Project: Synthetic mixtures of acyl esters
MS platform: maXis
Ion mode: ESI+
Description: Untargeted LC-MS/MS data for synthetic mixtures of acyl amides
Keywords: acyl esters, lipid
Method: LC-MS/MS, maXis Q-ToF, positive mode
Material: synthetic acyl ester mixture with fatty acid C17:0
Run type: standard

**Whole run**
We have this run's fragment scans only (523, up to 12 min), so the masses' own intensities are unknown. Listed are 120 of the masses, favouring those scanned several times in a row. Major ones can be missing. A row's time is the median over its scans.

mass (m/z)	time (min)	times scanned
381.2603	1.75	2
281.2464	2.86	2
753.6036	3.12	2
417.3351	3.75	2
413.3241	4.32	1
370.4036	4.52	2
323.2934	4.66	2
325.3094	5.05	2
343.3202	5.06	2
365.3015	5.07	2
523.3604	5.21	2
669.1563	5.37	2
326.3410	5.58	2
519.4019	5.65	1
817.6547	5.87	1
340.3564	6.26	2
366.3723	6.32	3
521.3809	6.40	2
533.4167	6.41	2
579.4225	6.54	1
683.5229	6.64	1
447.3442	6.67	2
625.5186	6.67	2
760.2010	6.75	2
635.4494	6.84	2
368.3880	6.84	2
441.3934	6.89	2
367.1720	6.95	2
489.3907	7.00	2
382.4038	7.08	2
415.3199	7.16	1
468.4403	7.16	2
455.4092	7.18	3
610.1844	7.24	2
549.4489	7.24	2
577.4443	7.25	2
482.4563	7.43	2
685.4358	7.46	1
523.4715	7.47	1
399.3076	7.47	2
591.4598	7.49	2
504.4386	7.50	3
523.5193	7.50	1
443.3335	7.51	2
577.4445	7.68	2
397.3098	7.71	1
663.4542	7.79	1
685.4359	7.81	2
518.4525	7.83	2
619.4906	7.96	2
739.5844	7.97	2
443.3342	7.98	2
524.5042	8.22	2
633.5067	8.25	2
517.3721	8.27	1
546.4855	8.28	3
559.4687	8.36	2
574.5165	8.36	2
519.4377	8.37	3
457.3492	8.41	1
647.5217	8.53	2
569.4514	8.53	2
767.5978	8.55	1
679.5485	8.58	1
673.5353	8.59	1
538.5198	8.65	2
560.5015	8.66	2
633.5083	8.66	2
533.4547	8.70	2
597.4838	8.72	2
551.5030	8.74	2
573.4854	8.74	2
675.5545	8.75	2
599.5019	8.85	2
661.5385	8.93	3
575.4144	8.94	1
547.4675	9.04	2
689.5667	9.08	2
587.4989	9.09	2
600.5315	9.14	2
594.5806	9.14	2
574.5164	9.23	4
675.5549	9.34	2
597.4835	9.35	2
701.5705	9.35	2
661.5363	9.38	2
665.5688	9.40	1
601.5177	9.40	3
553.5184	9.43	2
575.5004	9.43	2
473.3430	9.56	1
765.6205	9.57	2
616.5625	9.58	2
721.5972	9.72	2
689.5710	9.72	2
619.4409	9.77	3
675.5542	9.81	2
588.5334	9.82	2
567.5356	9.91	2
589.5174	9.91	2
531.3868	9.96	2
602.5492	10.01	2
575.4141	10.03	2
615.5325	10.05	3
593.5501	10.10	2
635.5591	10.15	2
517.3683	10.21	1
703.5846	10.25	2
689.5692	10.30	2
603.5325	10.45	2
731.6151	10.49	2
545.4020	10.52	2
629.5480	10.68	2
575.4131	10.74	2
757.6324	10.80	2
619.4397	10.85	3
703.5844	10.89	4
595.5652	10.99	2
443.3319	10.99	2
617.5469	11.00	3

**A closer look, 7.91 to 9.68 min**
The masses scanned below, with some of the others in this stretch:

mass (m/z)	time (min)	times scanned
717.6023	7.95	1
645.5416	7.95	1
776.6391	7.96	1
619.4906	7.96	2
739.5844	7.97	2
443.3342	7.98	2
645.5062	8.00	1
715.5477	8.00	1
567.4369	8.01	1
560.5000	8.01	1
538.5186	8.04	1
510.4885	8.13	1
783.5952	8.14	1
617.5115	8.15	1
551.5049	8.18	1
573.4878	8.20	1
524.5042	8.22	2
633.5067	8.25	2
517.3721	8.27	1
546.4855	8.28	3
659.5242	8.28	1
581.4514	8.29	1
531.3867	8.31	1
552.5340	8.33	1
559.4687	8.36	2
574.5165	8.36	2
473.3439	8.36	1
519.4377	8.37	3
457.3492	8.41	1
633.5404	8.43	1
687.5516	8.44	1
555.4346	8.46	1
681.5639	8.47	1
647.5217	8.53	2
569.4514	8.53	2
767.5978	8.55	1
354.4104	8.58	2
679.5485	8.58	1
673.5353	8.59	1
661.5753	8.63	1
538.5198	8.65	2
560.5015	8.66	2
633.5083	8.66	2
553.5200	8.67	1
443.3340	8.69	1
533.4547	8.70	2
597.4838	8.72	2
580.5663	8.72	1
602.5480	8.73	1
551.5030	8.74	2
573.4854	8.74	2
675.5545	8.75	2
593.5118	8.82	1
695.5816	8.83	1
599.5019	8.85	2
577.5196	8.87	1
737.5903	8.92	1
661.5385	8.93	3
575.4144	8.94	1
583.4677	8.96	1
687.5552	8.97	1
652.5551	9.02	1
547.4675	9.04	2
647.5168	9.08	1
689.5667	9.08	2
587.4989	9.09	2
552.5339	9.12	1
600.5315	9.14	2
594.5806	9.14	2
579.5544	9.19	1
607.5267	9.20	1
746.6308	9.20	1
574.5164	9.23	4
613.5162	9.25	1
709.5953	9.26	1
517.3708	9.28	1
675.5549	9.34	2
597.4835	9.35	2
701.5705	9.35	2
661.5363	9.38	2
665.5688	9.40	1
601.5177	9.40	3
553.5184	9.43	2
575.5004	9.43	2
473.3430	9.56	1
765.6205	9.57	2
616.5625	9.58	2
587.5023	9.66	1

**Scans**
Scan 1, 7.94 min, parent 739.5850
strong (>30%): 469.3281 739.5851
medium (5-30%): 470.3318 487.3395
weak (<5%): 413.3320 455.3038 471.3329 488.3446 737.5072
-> Best ion formula, uncertain: C45H80NaO6+. This ion alone may not settle the call. Estimated probability 0.79.
Assigned peaks: 469.3281 C28H46NaO4+; 739.5851 C45H80NaO6+ (precursor)

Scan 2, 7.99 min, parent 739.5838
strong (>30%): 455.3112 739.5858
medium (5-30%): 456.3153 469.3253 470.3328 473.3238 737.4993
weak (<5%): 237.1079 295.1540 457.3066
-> Best ion formula, uncertain: C45H80NaO6+. This ion alone may not settle the call. Estimated probability 0.78.
Assigned peaks: 295.1540 C16H23O5+; 455.3112 C27H44NaO4+; 469.3253 C28H46NaO4+; 739.5858 C45H80NaO6+ (precursor)

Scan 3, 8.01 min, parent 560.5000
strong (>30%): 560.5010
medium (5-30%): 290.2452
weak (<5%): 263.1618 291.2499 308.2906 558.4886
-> The ion is C34H67NNaO3+. This ion alone may not settle the call. Estimated probability 0.91.

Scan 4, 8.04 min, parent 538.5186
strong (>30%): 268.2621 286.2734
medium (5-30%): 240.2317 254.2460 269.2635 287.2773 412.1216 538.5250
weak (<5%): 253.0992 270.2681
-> The ion is C34H68NO3+. Estimated probability 0.93.
Assigned peaks: 240.2317 C15H30NO+; 254.2460 C16H32NO+; 268.2621 C17H34NO+; 286.2734 C17H36NO2+

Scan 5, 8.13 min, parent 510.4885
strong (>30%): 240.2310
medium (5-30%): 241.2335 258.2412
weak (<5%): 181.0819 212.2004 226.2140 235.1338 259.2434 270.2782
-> Best ion formula, uncertain: C32H64NO3+. Estimated probability 0.80. Likely class: Fatty Acyls.
Assigned peaks: 226.2140 C14H28NO+; 240.2310 C15H30NO+; 258.2412 C15H32NO2+

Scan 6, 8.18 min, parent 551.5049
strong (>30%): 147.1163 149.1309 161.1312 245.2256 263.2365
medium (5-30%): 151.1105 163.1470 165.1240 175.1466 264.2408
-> The ion is C35H67O4+. Estimated probability 1.00.
Assigned peaks: 147.1163 C11H15+; 149.1309 C11H17+; 151.1105 C10H15O+; 161.1312 C12H17+; 163.1470 C12H19+; 175.1466 C13H19+; 245.2256 C18H29+; 263.2365 C18H31O+

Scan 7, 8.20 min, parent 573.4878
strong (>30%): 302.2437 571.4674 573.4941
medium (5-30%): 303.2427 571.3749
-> [M+Na]+ of C35H66O4; a weak lead is 9-[(Z)-heptadec-10-enoyl]oxyoctadecanoic acid, CCCCCCC=CCCCCCCCCC(=O)OC(CCCCCCCCC)CCCCCCCC(=O)O or something close to it. This ion alone may not settle the call. Estimated probability 0.51.

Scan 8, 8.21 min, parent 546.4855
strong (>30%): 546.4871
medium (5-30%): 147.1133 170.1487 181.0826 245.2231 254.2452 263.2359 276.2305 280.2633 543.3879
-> Best ion formula, uncertain: C33H65NNaO3+. This ion alone may not settle the call. Estimated probability 0.72.
Assigned peaks: 254.2452 C16H32NO+; 263.2359 C18H31O+; 276.2305 C18H30NO+; 280.2633 C18H34NO+; 546.4871 C33H65NNaO3+ (precursor)

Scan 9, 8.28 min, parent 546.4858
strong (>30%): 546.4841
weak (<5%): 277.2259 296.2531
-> Best ion formula, uncertain: C33H65NNaO3+. Estimated probability 0.72. Likely class: Fatty Acyls. This ion alone may not settle the call.

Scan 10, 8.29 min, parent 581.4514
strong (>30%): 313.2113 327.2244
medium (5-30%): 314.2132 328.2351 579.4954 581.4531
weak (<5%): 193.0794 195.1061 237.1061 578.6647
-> [M+Na]+ of C36H62O4; probably Ricinoleic acid-C18:3, CCCCCC=CCC=CCC=CCCCCC(=O)OC(CC=CCCCCCCCC(=O)O)CCCCCC or a near isomer. This ion alone may not settle the call. Estimated probability 0.75.
Assigned peaks: 237.1061 C11H18NaO4+; 327.2244 C20H32NaO2+; 581.4531 C36H62NaO4+ (precursor)

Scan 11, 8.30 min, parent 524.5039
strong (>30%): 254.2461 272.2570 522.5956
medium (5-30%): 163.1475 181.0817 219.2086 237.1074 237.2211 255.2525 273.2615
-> Best ion formula, uncertain: C33H66NO3+. Estimated probability 0.73. Likely class: Fatty Acyls.
Assigned peaks: 163.1475 C12H19+; 219.2086 C16H27+; 237.2211 C16H29O+; 254.2461 C16H32NO+; 272.2570 C16H34NO2+

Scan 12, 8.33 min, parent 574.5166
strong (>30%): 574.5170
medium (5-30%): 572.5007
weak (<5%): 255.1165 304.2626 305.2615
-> Best ion formula, uncertain: C35H69NNaO3+. This ion alone may not settle the call.

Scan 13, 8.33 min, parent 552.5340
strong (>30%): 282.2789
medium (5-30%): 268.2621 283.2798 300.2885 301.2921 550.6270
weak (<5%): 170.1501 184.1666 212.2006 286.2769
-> Best ion formula, uncertain: C35H70NO3+. Estimated probability 0.73.
Assigned peaks: 268.2621 C17H34NO+; 282.2789 C18H36NO+; 300.2885 C18H38NO2+

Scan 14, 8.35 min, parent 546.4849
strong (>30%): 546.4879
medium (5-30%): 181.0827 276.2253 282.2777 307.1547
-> Best ion formula, uncertain: C33H65NNaO3+. Estimated probability 0.72. Likely class: Fatty Acyls. This ion alone may not settle the call.
Assigned peaks: 276.2253 C16H31NNaO+; 282.2777 C18H36NO+

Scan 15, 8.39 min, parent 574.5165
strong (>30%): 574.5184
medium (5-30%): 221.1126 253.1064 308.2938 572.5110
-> Best ion formula, uncertain: C35H69NNaO3+. This ion alone may not settle the call. Estimated probability 0.72.
Assigned peaks: 221.1126 C11H18NaO3+; 308.2938 C20H38NO+; 574.5184 C35H69NNaO3+ (precursor)

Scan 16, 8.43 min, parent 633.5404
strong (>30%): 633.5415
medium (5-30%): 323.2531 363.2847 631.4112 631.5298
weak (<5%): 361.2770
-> Tentative formulas, best first: C40H73O5+ 0.09. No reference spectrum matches.

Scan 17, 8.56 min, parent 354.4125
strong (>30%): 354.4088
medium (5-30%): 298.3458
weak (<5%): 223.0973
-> Best ion formula, uncertain: C24H52N+. A better scan would help confirm this. Estimated probability 0.88.
Assigned peaks: 298.3458 C20H44N+; 354.4088 C24H52N+ (precursor)

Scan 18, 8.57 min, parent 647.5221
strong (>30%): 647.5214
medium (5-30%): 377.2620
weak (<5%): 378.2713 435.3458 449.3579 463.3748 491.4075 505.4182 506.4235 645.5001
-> Tentative formulas, best first: C38H72NaO6+ 0.10. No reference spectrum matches.

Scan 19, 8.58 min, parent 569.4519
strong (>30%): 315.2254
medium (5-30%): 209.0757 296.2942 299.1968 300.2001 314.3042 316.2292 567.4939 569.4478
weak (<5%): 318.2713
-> Tentative formulas, best first: C32H61N2O6+ 0.21. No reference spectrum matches.

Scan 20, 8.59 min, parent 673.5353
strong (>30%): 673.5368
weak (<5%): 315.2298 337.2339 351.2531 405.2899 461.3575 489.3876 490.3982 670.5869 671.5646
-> Best ion formula, uncertain: C42H73O6+. A better scan would help confirm this. Estimated probability 0.65.
Assigned peaks: 315.2298 C21H31O2+; 337.2339 C20H33O4+; 351.2531 C21H35O4+; 461.3575 C29H49O4+; 489.3876 C31H53O4+; 673.5368 C42H73O6+ (precursor)

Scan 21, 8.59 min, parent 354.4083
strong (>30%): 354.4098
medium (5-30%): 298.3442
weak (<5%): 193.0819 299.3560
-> Best ion formula, uncertain: C24H52N+. Estimated probability 0.90.
Assigned peaks: 298.3442 C20H44N+; 354.4098 C24H52N+ (precursor)

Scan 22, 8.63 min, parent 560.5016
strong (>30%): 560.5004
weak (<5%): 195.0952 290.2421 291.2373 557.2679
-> The ion is C34H67NNaO3+. This ion alone may not settle the call.

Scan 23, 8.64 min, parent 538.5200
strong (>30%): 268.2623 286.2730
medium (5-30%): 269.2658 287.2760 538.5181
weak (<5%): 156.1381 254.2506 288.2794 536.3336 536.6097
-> The ion is C34H68NO3+. Estimated probability 0.93.
Assigned peaks: 268.2623 C17H34NO+; 286.2730 C17H36NO2+; 538.5181 C34H68NO3+ (precursor)

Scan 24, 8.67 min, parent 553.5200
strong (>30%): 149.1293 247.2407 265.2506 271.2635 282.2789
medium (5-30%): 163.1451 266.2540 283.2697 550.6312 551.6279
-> The ion is C35H69O4+. Much of the strong signal is not assigned to this ion.

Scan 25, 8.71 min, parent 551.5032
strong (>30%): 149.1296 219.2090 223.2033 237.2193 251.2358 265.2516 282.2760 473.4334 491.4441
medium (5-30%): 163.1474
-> The ion is C35H67O4+. Estimated probability 0.99.
Assigned peaks: 149.1296 C11H17+; 163.1474 C12H19+; 219.2090 C16H27+; 223.2033 C15H27O+; 237.2193 C16H29O+; 251.2358 C17H31O+; 265.2516 C18H33O+; 473.4334 C32H57O2+; 491.4441 C32H59O3+

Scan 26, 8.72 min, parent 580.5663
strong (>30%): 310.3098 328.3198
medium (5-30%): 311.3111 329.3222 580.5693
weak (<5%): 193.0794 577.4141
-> Best ion formula, uncertain: C37H74NO3+. Estimated probability 0.55.
Assigned peaks: 310.3098 C20H40NO+; 328.3198 C20H42NO2+

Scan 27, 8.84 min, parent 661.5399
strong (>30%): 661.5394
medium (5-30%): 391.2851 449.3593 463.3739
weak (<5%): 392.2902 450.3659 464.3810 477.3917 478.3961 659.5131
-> Best ion formula, uncertain: C41H73O6+. Estimated probability 0.70.
Assigned peaks: 449.3593 C28H49O4+; 463.3739 C29H51O4+; 477.3917 C30H53O4+; 661.5394 C41H73O6+ (precursor)

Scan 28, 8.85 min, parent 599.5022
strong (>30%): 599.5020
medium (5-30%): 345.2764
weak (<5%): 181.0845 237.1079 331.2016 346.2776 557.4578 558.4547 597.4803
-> [M+Na]+ of C37H68O4; a weak lead is 7-[(13Z,16Z)-tetracosa-13,16-dienoyl]oxytridecanoic acid, CCCCCCCC=CCC=CCCCCCCCCCCCC(=O)OC(CCCCCC)CCCCCC(=O)O or something close to it. This ion alone may not settle the call. Estimated probability 0.52.
Assigned peaks: 181.0845 C10H13O3+; 599.5020 C37H68NaO4+ (precursor)

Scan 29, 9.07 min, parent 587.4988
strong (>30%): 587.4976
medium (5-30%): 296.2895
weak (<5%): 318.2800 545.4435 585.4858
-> Best ion formula, uncertain: C36H68NaO4+. A better scan would help confirm this.

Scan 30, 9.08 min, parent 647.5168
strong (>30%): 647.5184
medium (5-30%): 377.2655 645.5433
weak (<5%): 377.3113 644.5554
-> Best ion formula, uncertain: C38H72NaO6+.
Assigned peaks: 377.2655 C21H38NaO4+; 647.5184 C38H72NaO6+ (precursor)

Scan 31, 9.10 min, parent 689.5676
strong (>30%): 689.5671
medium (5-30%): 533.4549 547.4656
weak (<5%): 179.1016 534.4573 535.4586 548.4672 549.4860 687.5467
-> Best ion formula, uncertain: C41H78NaO6+.
Assigned peaks: 179.1016 C9H16NaO2+; 533.4549 C34H61O4+; 689.5671 C41H78NaO6+ (precursor)

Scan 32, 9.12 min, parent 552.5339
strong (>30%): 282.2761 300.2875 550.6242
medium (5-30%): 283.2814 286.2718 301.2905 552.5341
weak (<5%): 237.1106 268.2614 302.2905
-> Best ion formula, uncertain: C35H70NO3+. Estimated probability 0.73.
Assigned peaks: 282.2761 C18H36NO+; 286.2718 C17H36NO2+; 300.2875 C18H38NO2+; 552.5341 C35H70NO3+ (precursor)

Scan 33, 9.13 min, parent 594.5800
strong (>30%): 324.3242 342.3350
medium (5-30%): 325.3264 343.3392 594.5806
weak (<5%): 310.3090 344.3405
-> The ion is C38H76NO3+. Estimated probability 0.97.
Assigned peaks: 324.3242 C21H42NO+; 342.3350 C21H44NO2+; 594.5806 C38H76NO3+ (precursor)

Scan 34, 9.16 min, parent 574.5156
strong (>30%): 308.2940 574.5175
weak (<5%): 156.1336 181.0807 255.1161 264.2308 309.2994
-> Best ion formula, uncertain: C35H69NNaO3+. This ion alone may not settle the call. Estimated probability 0.71.
Assigned peaks: 181.0807 C8H14NaO3+; 264.2308 C17H30NO+; 308.2940 C20H38NO+; 574.5175 C35H69NNaO3+ (precursor)

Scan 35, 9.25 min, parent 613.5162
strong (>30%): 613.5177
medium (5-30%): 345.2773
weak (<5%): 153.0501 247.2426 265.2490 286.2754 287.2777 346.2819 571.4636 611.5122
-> Ion C38H70NaO4+, likely [M+Na]+ of C38H70O4; structure open. A better scan would help confirm this. Estimated probability 0.91.
Assigned peaks: 153.0501 C6H10NaO3+; 345.2773 C23H37O2+; 571.4636 C35H64NaO4+
Candidates for C38H70O4 [M+Na]+, with the chance of each: Polyoxyethylene dioleate, CCCCCCCCC=CCCCCCCCC(=O)OCCOC(=O)CCCCCCCC=CCCCCCCCC 45%; Coixenolide, CCCCCCC=CCCCCCCCCCC(=O)OC(C)C(C)OC(=O)CCCCCCCC=CCCCCCC 6%; other 49%

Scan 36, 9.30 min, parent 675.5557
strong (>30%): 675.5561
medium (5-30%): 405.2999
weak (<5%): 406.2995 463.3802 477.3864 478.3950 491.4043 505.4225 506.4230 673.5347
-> Best ion formula, uncertain: C42H75O6+.
Assigned peaks: 405.2999 C25H41O4+; 477.3864 C30H53O4+; 491.4043 C31H55O4+; 505.4225 C32H57O4+; 675.5561 C42H75O6+ (precursor)

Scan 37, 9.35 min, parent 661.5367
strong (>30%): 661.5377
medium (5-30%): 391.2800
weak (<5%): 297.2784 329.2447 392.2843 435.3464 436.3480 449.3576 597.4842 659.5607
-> Tentative formulas, best first: C39H74NaO6+ 0.11. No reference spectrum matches.

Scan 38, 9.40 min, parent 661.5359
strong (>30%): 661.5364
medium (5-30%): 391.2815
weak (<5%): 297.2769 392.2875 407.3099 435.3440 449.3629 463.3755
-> Tentative formulas, best first: C41H73O6+ 0.36. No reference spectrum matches.

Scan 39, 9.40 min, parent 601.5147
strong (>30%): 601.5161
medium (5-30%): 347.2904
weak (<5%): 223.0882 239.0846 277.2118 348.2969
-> Ion C37H70NaO4+, likely [M+Na]+ of C37H70O4; structure open. This ion alone may not settle the call. Estimated probability 0.76.

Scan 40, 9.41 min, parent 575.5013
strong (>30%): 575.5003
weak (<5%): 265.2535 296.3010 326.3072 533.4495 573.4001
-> The ion is C35H68NaO4+. This ion alone may not settle the call.

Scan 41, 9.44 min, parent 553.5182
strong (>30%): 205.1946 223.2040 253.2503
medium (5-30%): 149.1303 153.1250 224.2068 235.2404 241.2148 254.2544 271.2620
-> The ion is C35H69O4+. Estimated probability 1.00. Likely class: Fatty Acyls.
Assigned peaks: 149.1303 C11H17+; 153.1250 C10H17O+; 205.1946 C15H25+; 223.2040 C15H27O+; 235.2404 C17H31+; 241.2148 C15H29O2+; 253.2503 C17H33O+; 271.2620 C17H35O2+

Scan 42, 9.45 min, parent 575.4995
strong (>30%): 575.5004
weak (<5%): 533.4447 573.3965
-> [M+Na]+ of C35H68O4; a weak lead is 6-heptadecanoyloxyoctadecanoic acid, CCCCCCCCCCCCCCCCC(=O)OC(CCCCCCCCCCCC)CCCCC(=O)O or something close to it. Estimated probability 0.52. Likely class: Fatty Acyls. This ion alone may not settle the call.
Assigned peaks: 533.4447 C32H62NaO4+; 575.5004 C35H68NaO4+ (precursor)

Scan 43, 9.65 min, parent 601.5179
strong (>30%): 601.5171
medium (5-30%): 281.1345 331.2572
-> Ion C37H70NaO4+, likely [M+Na]+ of C37H70O4; structure open. This ion alone may not settle the call. Estimated probability 0.79.
Assigned peaks: 331.2572 C20H36NaO2+; 601.5171 C37H70NaO4+ (precursor)

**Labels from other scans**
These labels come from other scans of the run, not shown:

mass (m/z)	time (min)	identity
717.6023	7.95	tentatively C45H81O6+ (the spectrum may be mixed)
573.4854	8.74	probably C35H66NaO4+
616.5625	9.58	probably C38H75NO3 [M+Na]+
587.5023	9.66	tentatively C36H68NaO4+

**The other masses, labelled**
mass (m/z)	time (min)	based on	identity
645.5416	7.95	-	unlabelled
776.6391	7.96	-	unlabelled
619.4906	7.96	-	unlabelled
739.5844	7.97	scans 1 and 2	tentatively C45H80NaO6+
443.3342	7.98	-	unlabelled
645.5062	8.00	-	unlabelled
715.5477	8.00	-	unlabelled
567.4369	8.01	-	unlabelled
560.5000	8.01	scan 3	probably C34H67NNaO3+
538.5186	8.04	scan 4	C34H68NO3+
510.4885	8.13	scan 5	tentatively C32H64NO3+
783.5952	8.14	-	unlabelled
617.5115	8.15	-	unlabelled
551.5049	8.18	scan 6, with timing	probably [M+H]+ of the molecule that gives 573.4878 (C35H66O4)
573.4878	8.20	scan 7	tentatively 9-[(Z)-heptadec-10-enoyl]oxyoctadecanoic acid or an isomer, C35H66O4 [M+Na]+
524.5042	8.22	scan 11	tentatively C33H66NO3+
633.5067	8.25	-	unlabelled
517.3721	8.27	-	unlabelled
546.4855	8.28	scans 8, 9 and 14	tentatively C33H65NNaO3+
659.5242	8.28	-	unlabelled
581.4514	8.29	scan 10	likely Ricinoleic acid-C18:3 or an isomer, C36H62O4 [M+Na]+
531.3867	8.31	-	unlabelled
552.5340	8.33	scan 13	tentatively C35H70NO3+
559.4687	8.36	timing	probably [M+H]+ of the molecule that gives 581.4514 (likely Ricinoleic acid-C18:3 or an isomer)
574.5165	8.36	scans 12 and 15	tentatively C35H69NNaO3+
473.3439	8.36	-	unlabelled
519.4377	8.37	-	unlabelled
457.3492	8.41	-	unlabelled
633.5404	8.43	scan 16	unlabelled
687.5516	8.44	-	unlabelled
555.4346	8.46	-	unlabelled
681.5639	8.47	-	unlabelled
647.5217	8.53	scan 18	unlabelled
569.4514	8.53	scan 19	unlabelled
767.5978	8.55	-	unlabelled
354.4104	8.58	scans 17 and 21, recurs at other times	tentatively C24H52N+ (perhaps background, or a peak's tail)
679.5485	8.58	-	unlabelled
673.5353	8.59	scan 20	tentatively C42H73O6+
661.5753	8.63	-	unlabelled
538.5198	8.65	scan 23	C34H68NO3+
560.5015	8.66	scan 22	probably C34H67NNaO3+
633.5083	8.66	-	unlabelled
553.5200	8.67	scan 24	probably C35H69O4+ (the spectrum may be mixed)
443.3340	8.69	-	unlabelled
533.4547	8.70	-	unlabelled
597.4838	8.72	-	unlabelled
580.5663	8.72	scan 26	tentatively C37H74NO3+
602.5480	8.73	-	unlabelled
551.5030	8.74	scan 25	C35H67O4+
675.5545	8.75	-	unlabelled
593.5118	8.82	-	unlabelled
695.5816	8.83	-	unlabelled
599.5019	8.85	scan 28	tentatively 7-[(13Z,16Z)-tetracosa-13,16-dienoyl]oxytridecanoic acid or an isomer, C37H68O4 [M+Na]+
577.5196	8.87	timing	probably [M+H]+ of the molecule that gives 599.5019 (C37H68O4)
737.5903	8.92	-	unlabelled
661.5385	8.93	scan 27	tentatively C41H73O6+
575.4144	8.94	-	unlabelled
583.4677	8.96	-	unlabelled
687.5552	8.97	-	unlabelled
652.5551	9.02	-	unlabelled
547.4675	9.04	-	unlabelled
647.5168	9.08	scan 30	tentatively C38H72NaO6+
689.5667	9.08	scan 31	tentatively C41H78NaO6+
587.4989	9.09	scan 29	tentatively C36H68NaO4+
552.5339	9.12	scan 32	tentatively C35H70NO3+
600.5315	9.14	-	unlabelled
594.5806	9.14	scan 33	C38H76NO3+
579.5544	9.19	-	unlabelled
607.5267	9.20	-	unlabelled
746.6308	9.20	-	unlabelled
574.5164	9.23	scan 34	tentatively C35H69NNaO3+
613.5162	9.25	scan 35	probably C38H70O4 [M+Na]+
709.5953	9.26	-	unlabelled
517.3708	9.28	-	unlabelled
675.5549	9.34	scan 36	tentatively C42H75O6+
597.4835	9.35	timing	probably [M+2Na-H]+ of the molecule that gives 575.5004 (tentatively 6-heptadecanoyloxyoctadecanoic acid or an isomer)
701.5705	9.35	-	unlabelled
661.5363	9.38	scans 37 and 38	unlabelled
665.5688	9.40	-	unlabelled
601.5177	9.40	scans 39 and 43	probably C37H70O4 [M+Na]+
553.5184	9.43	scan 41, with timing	probably [M+H]+ of the molecule that gives 575.5004 (tentatively 6-heptadecanoyloxyoctadecanoic acid or an isomer)
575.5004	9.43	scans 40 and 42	tentatively 6-heptadecanoyloxyoctadecanoic acid or an isomer, C35H68O4 [M+Na]+
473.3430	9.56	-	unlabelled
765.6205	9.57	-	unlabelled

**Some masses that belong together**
- At 8.20 min, 2 masses probably come from one molecule, tentatively 9-[(Z)-heptadec-10-enoyl]oxyoctadecanoic acid or an isomer (C35H66O4): 573.4878 [M+Na]+ and 551.5049 [M+H]+.
- At 8.29 min, 2 masses probably come from one molecule, likely Ricinoleic acid-C18:3 or an isomer (C36H62O4): 581.4514 [M+Na]+ and 559.4687 [M+H]+.
- At 8.85 min, 2 masses probably come from one molecule, tentatively 7-[(13Z,16Z)-tetracosa-13,16-dienoyl]oxytridecanoic acid or an isomer (C37H68O4): 599.5019 [M+Na]+ and 577.5196 [M+H]+.
- At 9.43 min, 3 masses probably come from one molecule, tentatively 6-heptadecanoyloxyoctadecanoic acid or an isomer (C35H68O4): 575.5004 [M+Na]+, 553.5184 [M+H]+ and 597.4835 [M+2Na-H]+.